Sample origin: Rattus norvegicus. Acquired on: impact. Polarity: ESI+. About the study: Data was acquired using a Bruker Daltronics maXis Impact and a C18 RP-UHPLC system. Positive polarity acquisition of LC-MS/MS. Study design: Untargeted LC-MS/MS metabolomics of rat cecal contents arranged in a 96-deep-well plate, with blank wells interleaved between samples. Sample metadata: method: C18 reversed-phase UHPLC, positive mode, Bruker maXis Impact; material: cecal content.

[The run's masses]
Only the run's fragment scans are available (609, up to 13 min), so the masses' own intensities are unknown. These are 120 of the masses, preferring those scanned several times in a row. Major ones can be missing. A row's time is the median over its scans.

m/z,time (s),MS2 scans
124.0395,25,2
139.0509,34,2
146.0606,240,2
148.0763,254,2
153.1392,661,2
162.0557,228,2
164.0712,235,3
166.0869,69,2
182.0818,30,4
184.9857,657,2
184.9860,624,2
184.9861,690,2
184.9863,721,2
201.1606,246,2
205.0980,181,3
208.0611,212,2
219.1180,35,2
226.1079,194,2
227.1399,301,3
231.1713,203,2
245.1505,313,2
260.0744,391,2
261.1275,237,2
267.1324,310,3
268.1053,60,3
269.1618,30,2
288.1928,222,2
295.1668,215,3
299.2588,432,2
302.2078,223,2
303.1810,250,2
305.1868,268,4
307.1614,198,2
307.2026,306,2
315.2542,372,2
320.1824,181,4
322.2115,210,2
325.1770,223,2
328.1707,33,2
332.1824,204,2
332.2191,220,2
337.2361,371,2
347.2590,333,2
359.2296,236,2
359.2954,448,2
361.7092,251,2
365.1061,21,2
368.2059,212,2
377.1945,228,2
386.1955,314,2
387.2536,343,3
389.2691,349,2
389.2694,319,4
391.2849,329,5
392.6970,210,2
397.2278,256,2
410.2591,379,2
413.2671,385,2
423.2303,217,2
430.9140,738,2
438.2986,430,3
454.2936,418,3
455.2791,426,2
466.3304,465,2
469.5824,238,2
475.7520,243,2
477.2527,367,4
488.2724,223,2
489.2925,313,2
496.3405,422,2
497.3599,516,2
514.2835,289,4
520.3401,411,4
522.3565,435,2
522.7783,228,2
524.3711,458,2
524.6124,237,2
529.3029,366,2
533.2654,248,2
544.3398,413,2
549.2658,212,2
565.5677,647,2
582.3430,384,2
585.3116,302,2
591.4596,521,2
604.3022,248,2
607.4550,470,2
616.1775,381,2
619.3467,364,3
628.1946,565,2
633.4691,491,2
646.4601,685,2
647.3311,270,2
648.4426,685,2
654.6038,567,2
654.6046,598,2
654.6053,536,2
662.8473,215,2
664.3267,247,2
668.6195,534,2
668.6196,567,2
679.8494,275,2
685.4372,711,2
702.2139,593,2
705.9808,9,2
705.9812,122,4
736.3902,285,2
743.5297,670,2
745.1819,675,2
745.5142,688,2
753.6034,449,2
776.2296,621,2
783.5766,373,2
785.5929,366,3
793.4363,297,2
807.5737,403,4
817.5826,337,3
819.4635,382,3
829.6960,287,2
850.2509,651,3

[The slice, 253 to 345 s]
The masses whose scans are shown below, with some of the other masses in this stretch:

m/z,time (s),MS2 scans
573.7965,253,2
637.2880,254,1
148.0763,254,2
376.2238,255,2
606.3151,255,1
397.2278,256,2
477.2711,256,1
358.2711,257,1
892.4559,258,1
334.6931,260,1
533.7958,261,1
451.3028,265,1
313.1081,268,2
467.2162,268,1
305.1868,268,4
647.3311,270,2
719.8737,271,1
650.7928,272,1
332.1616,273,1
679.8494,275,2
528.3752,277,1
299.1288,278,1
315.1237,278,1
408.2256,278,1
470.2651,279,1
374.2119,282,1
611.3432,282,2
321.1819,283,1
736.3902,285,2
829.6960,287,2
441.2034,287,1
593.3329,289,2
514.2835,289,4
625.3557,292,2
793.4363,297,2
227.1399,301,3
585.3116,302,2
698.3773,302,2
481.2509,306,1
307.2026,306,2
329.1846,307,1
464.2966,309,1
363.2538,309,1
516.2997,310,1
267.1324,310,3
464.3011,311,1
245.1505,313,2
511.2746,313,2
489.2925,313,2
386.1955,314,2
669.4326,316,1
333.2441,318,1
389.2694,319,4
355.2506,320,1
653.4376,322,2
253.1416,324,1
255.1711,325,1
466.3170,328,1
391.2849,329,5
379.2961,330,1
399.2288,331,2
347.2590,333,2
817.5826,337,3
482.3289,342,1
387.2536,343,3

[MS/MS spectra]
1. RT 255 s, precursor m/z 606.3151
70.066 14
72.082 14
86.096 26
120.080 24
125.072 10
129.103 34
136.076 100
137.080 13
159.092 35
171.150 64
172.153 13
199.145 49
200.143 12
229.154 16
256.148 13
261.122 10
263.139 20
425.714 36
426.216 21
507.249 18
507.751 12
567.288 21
By mass alone: 171.150 C9H19N2O+, 129.103 C6H13N2O+, 120.080 C8H10N+, 86.096 C5H12N+, 72.082 C4H10N+, 70.066 C4H8N+. Formula: undetermined. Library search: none.

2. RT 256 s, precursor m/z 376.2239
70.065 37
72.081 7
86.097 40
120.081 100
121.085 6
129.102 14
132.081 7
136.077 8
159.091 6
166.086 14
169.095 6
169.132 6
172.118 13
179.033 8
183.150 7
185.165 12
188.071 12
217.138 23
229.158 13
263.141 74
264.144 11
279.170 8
C20H30N3O4+; most likely C20H29N3O4 as [M+H]+. No structure assigned.
Fragment ions: 279.170 = C15H23N2O3+ (loss of C5H7NO); 263.141 = C14H19N2O3+; 188.071 = C11H10NO2+; 185.165 = C10H21N2O+; 183.150 = C10H19N2O+; 179.033 = C9H7O4+; 166.086 = C9H12NO2+; 136.077 = C8H10NO+; 132.081 = C9H10N+; 129.102 = C6H13N2O+; 120.081 = C8H10N+; 86.097 = C5H12N+; 72.081 = C4H10N+; 70.065 = C4H8N+

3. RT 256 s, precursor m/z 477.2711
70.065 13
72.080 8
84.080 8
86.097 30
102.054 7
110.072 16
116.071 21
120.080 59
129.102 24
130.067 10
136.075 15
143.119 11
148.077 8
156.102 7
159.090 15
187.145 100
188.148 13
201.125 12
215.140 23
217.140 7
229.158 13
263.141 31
C24H37N4O6+; most likely C24H36N4O6 as [M+H]+. No structure assigned.
Candidates for C24H36N4O6 [M+H]+, with the chance of each: 10% CC(C)CC(NC(=O)C(N)C(C)O)C(=O)NC(Cc1ccccc1)C(=O)N1CCCC1C(=O)O (in silico); 8% CCC(C)C(NC(=O)C(N)C(C)O)C(=O)NC(Cc1ccccc1)C(=O)N1CCCC1C(=O)O (in silico); 82% none of these
Fragment ions: 229.158 = C16H21O+; 215.140 = C10H19N2O3+; 201.125 = C9H17N2O3+; 187.145 = C9H19N2O2+; 156.102 = C8H14NO2+; 148.077 = C9H10NO+; 143.119 = C7H15N2O+; 136.075 = C6H8N4+•; 129.102 = C6H13N2O+; 120.080 = C8H10N+; 116.071 = C5H10NO2+; 110.072 = C5H8N3+; 102.054 = C4H8NO2+; 86.097 = C5H12N+; 84.080 = C5H10N+; 72.080 = C4H10N+; 70.065 = C4H8N+

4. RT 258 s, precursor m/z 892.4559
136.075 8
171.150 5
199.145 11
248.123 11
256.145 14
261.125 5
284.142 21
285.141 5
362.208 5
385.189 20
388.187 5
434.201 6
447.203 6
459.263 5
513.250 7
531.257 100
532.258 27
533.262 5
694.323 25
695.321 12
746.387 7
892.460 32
[M+H]+ of C44H61N9O11; probably CC(C)C(N)C(=O)NC(C(=O)NC(Cc1ccc(O)cc1)C(=O)N1CCCC1C(=O)NC(Cc1c[nH]c2ccccc12)C(=O)NC(C(=O)NC(CCC(N)=O)C(=O)O)C(C)O)C(C)C or a near isomer. Class: Polypeptides.
Fragment ions: 892.460 = C44H62N9O11+ (precursor); 261.125 = C14H17N2O3+; 256.145 = C15H18N3O+; 199.145 = C10H19N2O2+; 171.150 = C9H19N2O+

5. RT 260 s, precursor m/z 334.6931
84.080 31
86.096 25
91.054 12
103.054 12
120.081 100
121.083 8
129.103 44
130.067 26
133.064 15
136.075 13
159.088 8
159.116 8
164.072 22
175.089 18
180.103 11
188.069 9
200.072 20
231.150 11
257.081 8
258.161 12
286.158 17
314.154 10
By mass alone: 129.103 C6H13N2O+, 120.081 C8H10N+, 103.054 C8H7+, 91.054 C7H7+, 86.096 C5H12N+, 84.080 C5H10N+. Formula: undetermined. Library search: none.

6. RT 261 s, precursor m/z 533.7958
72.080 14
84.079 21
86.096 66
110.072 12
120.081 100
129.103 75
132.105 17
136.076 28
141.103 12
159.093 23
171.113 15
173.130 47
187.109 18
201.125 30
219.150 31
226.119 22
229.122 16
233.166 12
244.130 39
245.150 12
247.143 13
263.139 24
By mass alone: 141.103 C7H13N2O+, 129.103 C6H13N2O+, 120.081 C8H10N+, 86.096 C5H12N+, 72.080 C4H10N+. Formula: undetermined. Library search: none.

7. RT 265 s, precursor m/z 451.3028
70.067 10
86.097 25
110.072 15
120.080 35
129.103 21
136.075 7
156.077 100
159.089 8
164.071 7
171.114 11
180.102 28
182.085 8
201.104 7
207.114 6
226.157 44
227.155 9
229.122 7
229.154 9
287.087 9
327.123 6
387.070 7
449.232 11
By mass alone: 129.103 C6H13N2O+, 120.080 C8H10N+, 86.097 C5H12N+. Formula: undetermined. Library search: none.

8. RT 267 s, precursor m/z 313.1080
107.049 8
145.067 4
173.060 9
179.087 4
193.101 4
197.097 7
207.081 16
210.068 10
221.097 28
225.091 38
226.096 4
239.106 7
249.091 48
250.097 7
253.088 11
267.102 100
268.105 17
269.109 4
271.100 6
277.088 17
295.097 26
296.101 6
The ion is C18H17O5+.
Fragment ions: 295.097 = C18H15O4+ (loss of H2O); 277.088 = C18H13O3+ (loss of 2 H2O); 267.102 = C17H15O3+ (loss of CH2O2); 253.088 = C16H13O3+ (loss of C2H4O2); 249.091 = C17H13O2+ (loss of CH2O2 + H2O); 239.106 = C16H15O2+ (loss of C2H2O3); 225.091 = C15H13O2+ (loss of C3H4O3); 221.097 = C16H13O+ (loss of C2H4O4); 207.081 = C15H11O+; 197.097 = C14H13O+; 173.060 = C11H9O2+; 107.049 = C7H7O+

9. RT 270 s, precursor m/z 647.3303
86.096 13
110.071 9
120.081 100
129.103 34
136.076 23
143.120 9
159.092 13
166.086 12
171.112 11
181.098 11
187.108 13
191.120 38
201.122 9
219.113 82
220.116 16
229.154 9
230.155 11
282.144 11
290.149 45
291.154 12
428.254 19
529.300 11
By mass alone: 159.092 C10H11N2+, 129.103 C6H13N2O+, 120.081 C8H10N+, 110.071 C5H8N3+, 86.096 C5H12N+. Formula: undetermined. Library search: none.

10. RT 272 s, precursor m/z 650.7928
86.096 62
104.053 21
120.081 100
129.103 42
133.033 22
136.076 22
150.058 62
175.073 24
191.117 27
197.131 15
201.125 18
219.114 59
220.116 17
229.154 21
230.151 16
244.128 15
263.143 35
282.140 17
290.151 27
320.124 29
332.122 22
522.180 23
By mass alone: 120.081 C8H10N+, 86.096 C5H12N+. Formula: undetermined. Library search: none.

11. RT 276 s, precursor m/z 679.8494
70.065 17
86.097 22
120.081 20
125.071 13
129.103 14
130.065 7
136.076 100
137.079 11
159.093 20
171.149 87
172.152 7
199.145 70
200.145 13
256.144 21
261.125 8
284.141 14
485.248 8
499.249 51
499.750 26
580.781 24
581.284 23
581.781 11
By mass alone: 130.065 C9H8N+, 129.103 C6H13N2O+, 120.081 C8H10N+, 86.097 C5H12N+, 70.065 C4H8N+. Formula: undetermined. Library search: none.

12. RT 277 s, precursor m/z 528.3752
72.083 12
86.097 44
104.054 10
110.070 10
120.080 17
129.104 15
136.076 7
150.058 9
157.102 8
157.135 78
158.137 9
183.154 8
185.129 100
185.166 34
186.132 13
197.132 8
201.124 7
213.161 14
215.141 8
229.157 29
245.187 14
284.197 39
C26H50N5O6+; most likely C26H49N5O6 as [M+H]+. No structure assigned.
Fragment ions: 284.197 = C14H26N3O3+; 245.187 = C12H25N2O3+; 229.157 = C14H19N3+•; 213.161 = C11H21N2O2+; 201.124 = C9H17N2O3+; 197.132 = C15H17+; 185.166 = C10H21N2O+; 185.129 = C9H17N2O2+; 157.135 = C8H17N2O+; 157.102 = C12H13+; 136.076 = C8H10NO+; 120.080 = C8H10N+; 86.097 = C5H12N+

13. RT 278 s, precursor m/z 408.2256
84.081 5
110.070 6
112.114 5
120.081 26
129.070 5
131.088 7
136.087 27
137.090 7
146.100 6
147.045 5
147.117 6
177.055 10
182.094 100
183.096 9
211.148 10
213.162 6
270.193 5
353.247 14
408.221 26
By mass alone: 147.117 C11H15+, 129.070 C10H9+, 120.081 C8H10N+. Formula: undetermined. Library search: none.

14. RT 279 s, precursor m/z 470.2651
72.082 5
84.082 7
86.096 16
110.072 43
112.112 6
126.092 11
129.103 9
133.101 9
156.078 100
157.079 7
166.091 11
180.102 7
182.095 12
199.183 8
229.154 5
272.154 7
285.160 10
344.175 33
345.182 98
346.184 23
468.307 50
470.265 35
Ion formula probably C26H36N3O5+. Possibly formed in the source.
Fragment ions: 470.265 = C26H36N3O5+ (precursor); 345.182 = C19H25N2O4+; 344.175 = C19H24N2O4+•; 285.160 = C17H21N2O2+; 229.154 = C11H21N2O3+; 182.095 = C10H14O3+•; 180.102 = C10H14NO2+; 156.078 = C6H10N3O2+; 133.101 = C10H13+; 129.103 = C6H13N2O+; 126.092 = C7H12NO+; 112.112 = C7H14N+; 110.072 = C5H8N3+; 86.096 = C5H12N+; 84.082 = C5H10N+

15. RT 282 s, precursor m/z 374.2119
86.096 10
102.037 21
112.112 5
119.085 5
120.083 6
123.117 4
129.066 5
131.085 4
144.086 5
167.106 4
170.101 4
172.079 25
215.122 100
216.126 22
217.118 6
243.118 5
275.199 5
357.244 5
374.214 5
Ion formula probably C17H32N3O4S+. A better scan would help confirm this.
Fragment ions: 374.214 = C17H32N3O4S+ (precursor); 217.118 = C9H17N2O4+; 215.122 = C10H19N2OS+; 172.079 = C8H14NOS+; 170.101 = C9H16NS+; 131.085 = C10H11+; 129.066 = C5H9N2O2+; 123.117 = C9H15+; 119.085 = C9H11+; 112.112 = C7H14N+; 102.037 = C4H8NS+; 86.096 = C5H12N+

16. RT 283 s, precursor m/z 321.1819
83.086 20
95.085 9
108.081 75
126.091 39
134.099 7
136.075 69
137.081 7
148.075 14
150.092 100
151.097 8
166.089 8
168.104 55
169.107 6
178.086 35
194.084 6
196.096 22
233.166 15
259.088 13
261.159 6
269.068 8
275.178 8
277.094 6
C17H25N2O4+; most likely C17H24N2O4 as [M+H]+. No structure assigned.
Fragment ions: 261.159 = C15H21N2O2+ (loss of C2H4O2); 233.166 = C14H21N2O+ (loss of C3H4O3); 196.096 = C10H14NO3+; 178.086 = C10H12NO2+; 150.092 = C9H12NO+; 136.075 = C8H10NO+; 126.091 = C7H12NO+; 108.081 = C7H10N+; 95.085 = C7H11+; 83.086 = C6H11+

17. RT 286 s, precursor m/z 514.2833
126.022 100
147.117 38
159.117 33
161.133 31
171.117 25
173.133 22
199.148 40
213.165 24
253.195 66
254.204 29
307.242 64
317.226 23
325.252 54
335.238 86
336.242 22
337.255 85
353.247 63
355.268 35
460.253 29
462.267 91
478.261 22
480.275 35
Ion formula probably C26H44NO7S+. Class: Steroids and steroid derivatives.
Fragment ions: 478.261 = C26H40NO5S+ (loss of 2 H2O); 460.253 = C26H38NO4S+ (loss of 3 H2O); 355.268 = C21H39O2S+; 353.247 = C24H33O2+; 335.238 = C24H31O+; 325.252 = C23H33O+; 317.226 = C24H29+; 307.242 = C23H31+; 254.204 = C19H26+•; 253.195 = C19H25+; 213.165 = C16H21+; 199.148 = C15H19+; 173.133 = C13H17+; 171.117 = C13H15+; 161.133 = C12H17+; 159.117 = C12H15+; 147.117 = C11H15+; 126.022 = C2H8NO3S+

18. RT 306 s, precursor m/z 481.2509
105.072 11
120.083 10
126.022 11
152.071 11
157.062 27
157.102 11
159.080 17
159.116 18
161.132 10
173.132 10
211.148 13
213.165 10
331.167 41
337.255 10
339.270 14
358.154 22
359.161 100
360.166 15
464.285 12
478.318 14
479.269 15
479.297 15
By mass alone: 173.132 C13H17+, 161.132 C12H17+, 159.116 C12H15+, 157.102 C12H13+, 152.071 C8H10NO2+. Formula: undetermined. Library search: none.

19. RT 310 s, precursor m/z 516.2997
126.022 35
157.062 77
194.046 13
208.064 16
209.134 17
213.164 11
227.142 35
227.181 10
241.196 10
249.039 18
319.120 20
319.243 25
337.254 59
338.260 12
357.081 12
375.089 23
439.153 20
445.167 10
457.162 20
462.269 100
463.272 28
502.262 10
Tentatively Taurocholic acid, CC(CCC(=O)NCCS(=O)(=O)O)C1CCC2C3C(O)CC4CC(O)CCC4(C)C3CC(O)C12C or a related isomer (C26H45NO7S, [M+H]+). Class: Steroids and steroid derivatives.
Fragment ions: 462.269 = C26H40NO4S+ (loss of 3 H2O); 337.254 = C24H33O+; 319.243 = C24H31+; 319.120 = C14H23O6S+; 249.039 = C12H9O6+; 241.196 = C18H25+; 227.142 = C16H19O+; 213.164 = C16H21+; 208.064 = C7H14NO4S+; 194.046 = C9H8NO4+; 126.022 = C2H8NO3S+

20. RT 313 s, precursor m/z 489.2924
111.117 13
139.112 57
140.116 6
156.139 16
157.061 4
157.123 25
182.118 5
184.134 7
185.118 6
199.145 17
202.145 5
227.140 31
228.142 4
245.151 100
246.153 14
The ion is C22H41N4O8+. Class: Carboxylic acids and derivatives.
Fragment ions: 245.151 = C11H21N2O4+; 227.140 = C11H19N2O3+; 202.145 = C10H20NO3+; 199.145 = C10H19N2O2+; 185.118 = C10H17O3+; 184.134 = C10H18NO2+; 182.118 = C10H16NO2+; 157.123 = C9H17O2+; 156.139 = C9H18NO+; 139.112 = C9H15O+; 111.117 = C8H15+

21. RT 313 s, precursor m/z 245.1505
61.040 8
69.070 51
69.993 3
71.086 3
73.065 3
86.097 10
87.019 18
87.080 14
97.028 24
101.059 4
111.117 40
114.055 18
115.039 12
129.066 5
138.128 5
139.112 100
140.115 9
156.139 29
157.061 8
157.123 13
[M+H]+ of C11H20N2O4; best candidate, uncertain: 2-(carbamoylcarbamoyl)-2-ethyl-3-methylhexanoic acid, CCCC(C)C(CC)(C(=O)O)C(=O)NC(N)=O. Class: Carboxylic acids and derivatives.
Candidates for C11H20N2O4 [M+H]+, with the chance of each: 63% 2-(carbamoylcarbamoyl)-2-ethyl-3-methylhexanoic acid, CCCC(C)C(CC)(C(=O)O)C(=O)NC(N)=O; 37% none of these
Fragment ions: 157.123 = C9H17O2+ (loss of C2H4N2O2); 157.061 = C6H9N2O3+ (loss of C5H12O); 156.139 = C9H18NO+ (loss of C2H3NO3); 139.112 = C9H15O+; 138.128 = C9H16N+; 129.066 = C5H9N2O2+; 115.039 = C5H7O3+; 114.055 = C5H8NO2+; 111.117 = C8H15+; 97.028 = C5H5O2+; 87.080 = C5H11O+; 87.019 = C2H3N2O2+; 86.097 = C5H12N+; 69.070 = C5H9+

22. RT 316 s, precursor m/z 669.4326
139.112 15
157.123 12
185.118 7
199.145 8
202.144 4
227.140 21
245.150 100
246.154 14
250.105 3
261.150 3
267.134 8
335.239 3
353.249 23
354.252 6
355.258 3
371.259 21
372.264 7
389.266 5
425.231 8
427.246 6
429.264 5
By mass alone: 157.123 C9H17O2+, 139.112 C9H15O+. Formula: undetermined. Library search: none.

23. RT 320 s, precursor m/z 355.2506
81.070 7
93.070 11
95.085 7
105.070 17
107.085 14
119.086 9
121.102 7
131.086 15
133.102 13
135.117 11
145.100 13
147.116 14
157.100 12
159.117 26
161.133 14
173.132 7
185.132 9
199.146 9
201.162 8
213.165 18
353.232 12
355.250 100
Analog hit: cholic acid | CC(CCC(=O)O)C1CCC2C3C(O)CC4CC(O)CCC4(C)C3CC(O)C12C | [M+H]+ | delta -54.0470 | -C4H6. Ion C20H35O5+, neutral C20H34O5. The link is tentative.
Fragment ions: 355.250 = C20H35O5+ (precursor); 185.132 = C14H17+; 173.132 = C13H17+; 161.133 = C12H17+; 159.117 = C12H15+; 135.117 = C10H15+; 133.102 = C10H13+; 131.086 = C10H11+; 121.102 = C9H13+; 119.086 = C9H11+; 107.085 = C8H11+; 105.070 = C8H9+; 95.085 = C7H11+; 93.070 = C7H9+; 81.070 = C6H9+

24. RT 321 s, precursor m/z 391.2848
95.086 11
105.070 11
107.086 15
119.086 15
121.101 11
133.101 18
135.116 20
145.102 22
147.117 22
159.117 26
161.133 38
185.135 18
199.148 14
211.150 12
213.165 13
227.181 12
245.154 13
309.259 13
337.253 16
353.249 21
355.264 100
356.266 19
[M+H-H2O]+, C24H40O5, OC1CC2C(C(O)CC3CC(O)CCC32C)C2CCC(C(C)CCC(=O)O)C12C, cholic acid [level 2] The spectrum does not separate it from 6a,12a-Dihydroxylithocholic acid (CC(CCC(=O)O)C1CCC2C3CC(O)C4CC(O)CCC4(C)C3CC(O)C12C).
Fragment ions: 355.264 = C24H35O2+ (loss of 2 H2O); 337.253 = C24H33O+ (loss of 3 H2O); 309.259 = C23H33+; 245.154 = C16H21O2+; 227.181 = C17H23+; 213.165 = C16H21+; 211.150 = C16H19+; 199.148 = C15H19+; 161.133 = C12H17+; 159.117 = C12H15+; 147.117 = C11H15+; 145.102 = C11H13+; 133.101 = C10H13+; 121.101 = C9H13+; 119.086 = C9H11+; 107.086 = C8H11+; 105.070 = C8H9+; 95.086 = C7H11+

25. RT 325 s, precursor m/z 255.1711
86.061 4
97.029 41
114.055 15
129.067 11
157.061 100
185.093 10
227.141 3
C13H23N2O3+; most likely C13H22N2O3 as [M+H]+. No structure assigned.
Fragment ions: 185.093 = C8H13N2O3+ (loss of C5H10); 157.061 = C6H9N2O3+ (loss of C7H14); 129.067 = C5H9N2O2+; 114.055 = C5H8NO2+; 97.029 = C5H5O2+; 86.061 = C4H8NO+

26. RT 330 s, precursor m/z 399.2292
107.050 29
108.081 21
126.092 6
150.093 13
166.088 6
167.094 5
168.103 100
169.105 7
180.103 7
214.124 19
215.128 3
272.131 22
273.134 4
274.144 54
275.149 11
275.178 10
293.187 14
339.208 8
C23H31N2O4+; most likely C23H30N2O4 as [M+H]+. No structure assigned.
Fragment ions: 339.208 = C21H27N2O2+ (loss of C2H4O2); 293.187 = C16H25N2O3+; 275.178 = C21H23+; 274.144 = C16H20NO3+; 214.124 = C14H16NO+; 180.103 = C10H14NO2+; 168.103 = C9H14NO2+; 126.092 = C7H12NO+; 108.081 = C7H10N+; 107.050 = C7H7O+

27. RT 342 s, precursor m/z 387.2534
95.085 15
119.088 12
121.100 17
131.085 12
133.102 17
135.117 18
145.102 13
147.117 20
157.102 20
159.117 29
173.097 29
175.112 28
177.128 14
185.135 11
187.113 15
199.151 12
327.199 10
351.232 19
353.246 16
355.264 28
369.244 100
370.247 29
Level 3: related to the [M+H-2H2O]+ ion of Muricholic acid, CC(CCC(=O)O)C1CCC2C3C(O)C(O)C4CC(O)CCC4(C)C3CCC12C, with +O -H2 (+13.9793 Da). Ion formula C24H35O4+. The link is tentative.
Fragment ions: 369.244 = C24H33O3+ (loss of H2O); 351.232 = C24H31O2+ (loss of 2 H2O); 187.113 = C13H15O+; 177.128 = C12H17O+; 175.112 = C12H15O+; 173.097 = C12H13O+; 159.117 = C12H15+; 157.102 = C12H13+; 147.117 = C11H15+; 145.102 = C11H13+; 135.117 = C10H15+; 133.102 = C10H13+; 131.085 = C10H11+; 95.085 = C7H11+

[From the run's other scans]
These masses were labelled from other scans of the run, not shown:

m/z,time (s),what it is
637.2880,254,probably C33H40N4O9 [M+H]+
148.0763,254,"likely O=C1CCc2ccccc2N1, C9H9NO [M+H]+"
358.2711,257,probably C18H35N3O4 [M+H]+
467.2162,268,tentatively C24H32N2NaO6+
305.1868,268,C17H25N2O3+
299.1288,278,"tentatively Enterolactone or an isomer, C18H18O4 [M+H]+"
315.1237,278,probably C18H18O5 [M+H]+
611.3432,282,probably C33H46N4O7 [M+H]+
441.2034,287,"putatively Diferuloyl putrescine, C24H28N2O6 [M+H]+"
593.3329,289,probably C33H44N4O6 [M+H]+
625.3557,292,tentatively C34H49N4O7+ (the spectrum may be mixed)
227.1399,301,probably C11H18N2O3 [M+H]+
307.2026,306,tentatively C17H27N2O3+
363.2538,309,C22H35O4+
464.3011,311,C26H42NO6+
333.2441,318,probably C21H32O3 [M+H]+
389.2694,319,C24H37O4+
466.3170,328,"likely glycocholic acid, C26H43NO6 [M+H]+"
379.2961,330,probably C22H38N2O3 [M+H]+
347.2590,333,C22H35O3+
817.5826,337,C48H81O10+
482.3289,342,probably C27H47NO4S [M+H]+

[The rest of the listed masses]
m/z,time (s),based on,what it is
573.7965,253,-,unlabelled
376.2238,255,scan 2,probably C20H29N3O4 [M+H]+
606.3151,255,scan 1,unlabelled
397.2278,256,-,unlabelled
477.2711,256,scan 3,probably C24H36N4O6 [M+H]+
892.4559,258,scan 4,"likely CC(C)C(N)C(=O)NC(C(=O)NC(Cc1ccc(O)cc1)C(=O)N1CCCC1C(=O)NC(Cc1c[nH]c2ccccc12)C(=O)NC(C(=O)NC(CCC(N)=O)C(=O)O)C(C)O)C(C)C or an isomer, C44H61N9O11 [M+H]+"
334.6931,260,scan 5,unlabelled
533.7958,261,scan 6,unlabelled
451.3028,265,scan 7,unlabelled
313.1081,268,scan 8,C18H17O5+
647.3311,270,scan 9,unlabelled
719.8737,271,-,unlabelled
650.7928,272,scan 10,unlabelled
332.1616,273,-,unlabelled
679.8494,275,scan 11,unlabelled
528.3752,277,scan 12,probably C26H49N5O6 [M+H]+
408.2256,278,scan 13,unlabelled
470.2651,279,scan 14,tentatively C26H36N3O5+
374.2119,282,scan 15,tentatively C17H32N3O4S+
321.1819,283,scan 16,probably C17H24N2O4 [M+H]+
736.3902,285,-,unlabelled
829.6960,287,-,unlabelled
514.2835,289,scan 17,tentatively C26H44NO7S+
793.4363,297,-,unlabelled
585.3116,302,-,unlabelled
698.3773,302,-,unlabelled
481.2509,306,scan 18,unlabelled
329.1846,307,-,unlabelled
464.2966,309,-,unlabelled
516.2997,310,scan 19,"tentatively Taurocholic acid or an isomer, C26H45NO7S [M+H]+"
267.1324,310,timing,probably [M+Na]+ of the molecule that gives 245.1505 (C11H20N2O4)
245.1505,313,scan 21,"tentatively 2-(carbamoylcarbamoyl)-2-ethyl-3-methylhexanoic acid, C11H20N2O4 [M+H]+"
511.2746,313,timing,probably [2M+Na]+ of the molecule that gives 245.1505 (C11H20N2O4)
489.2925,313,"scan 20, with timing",probably [2M+H]+ of the molecule that gives 245.1505 (C11H20N2O4)
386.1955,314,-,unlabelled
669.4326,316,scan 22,unlabelled
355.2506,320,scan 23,probably C20H34O5 [M+H]+
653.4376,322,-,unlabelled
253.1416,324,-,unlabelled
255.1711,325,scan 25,probably C13H22N2O3 [M+H]+
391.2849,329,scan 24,"putatively cholic acid or an isomer, C24H40O5 [M+H-H2O]+"
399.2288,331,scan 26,probably C23H30N2O4 [M+H]+
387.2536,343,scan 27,C24H35O4+

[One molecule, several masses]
- At 313 s, 4 masses probably come from one molecule, tentatively 2-(carbamoylcarbamoyl)-2-ethyl-3-methylhexanoic acid (C11H20N2O4): 245.1505 [M+H]+, 267.1324 [M+Na]+, 489.2925 [2M+H]+ and 511.2746 [2M+Na]+.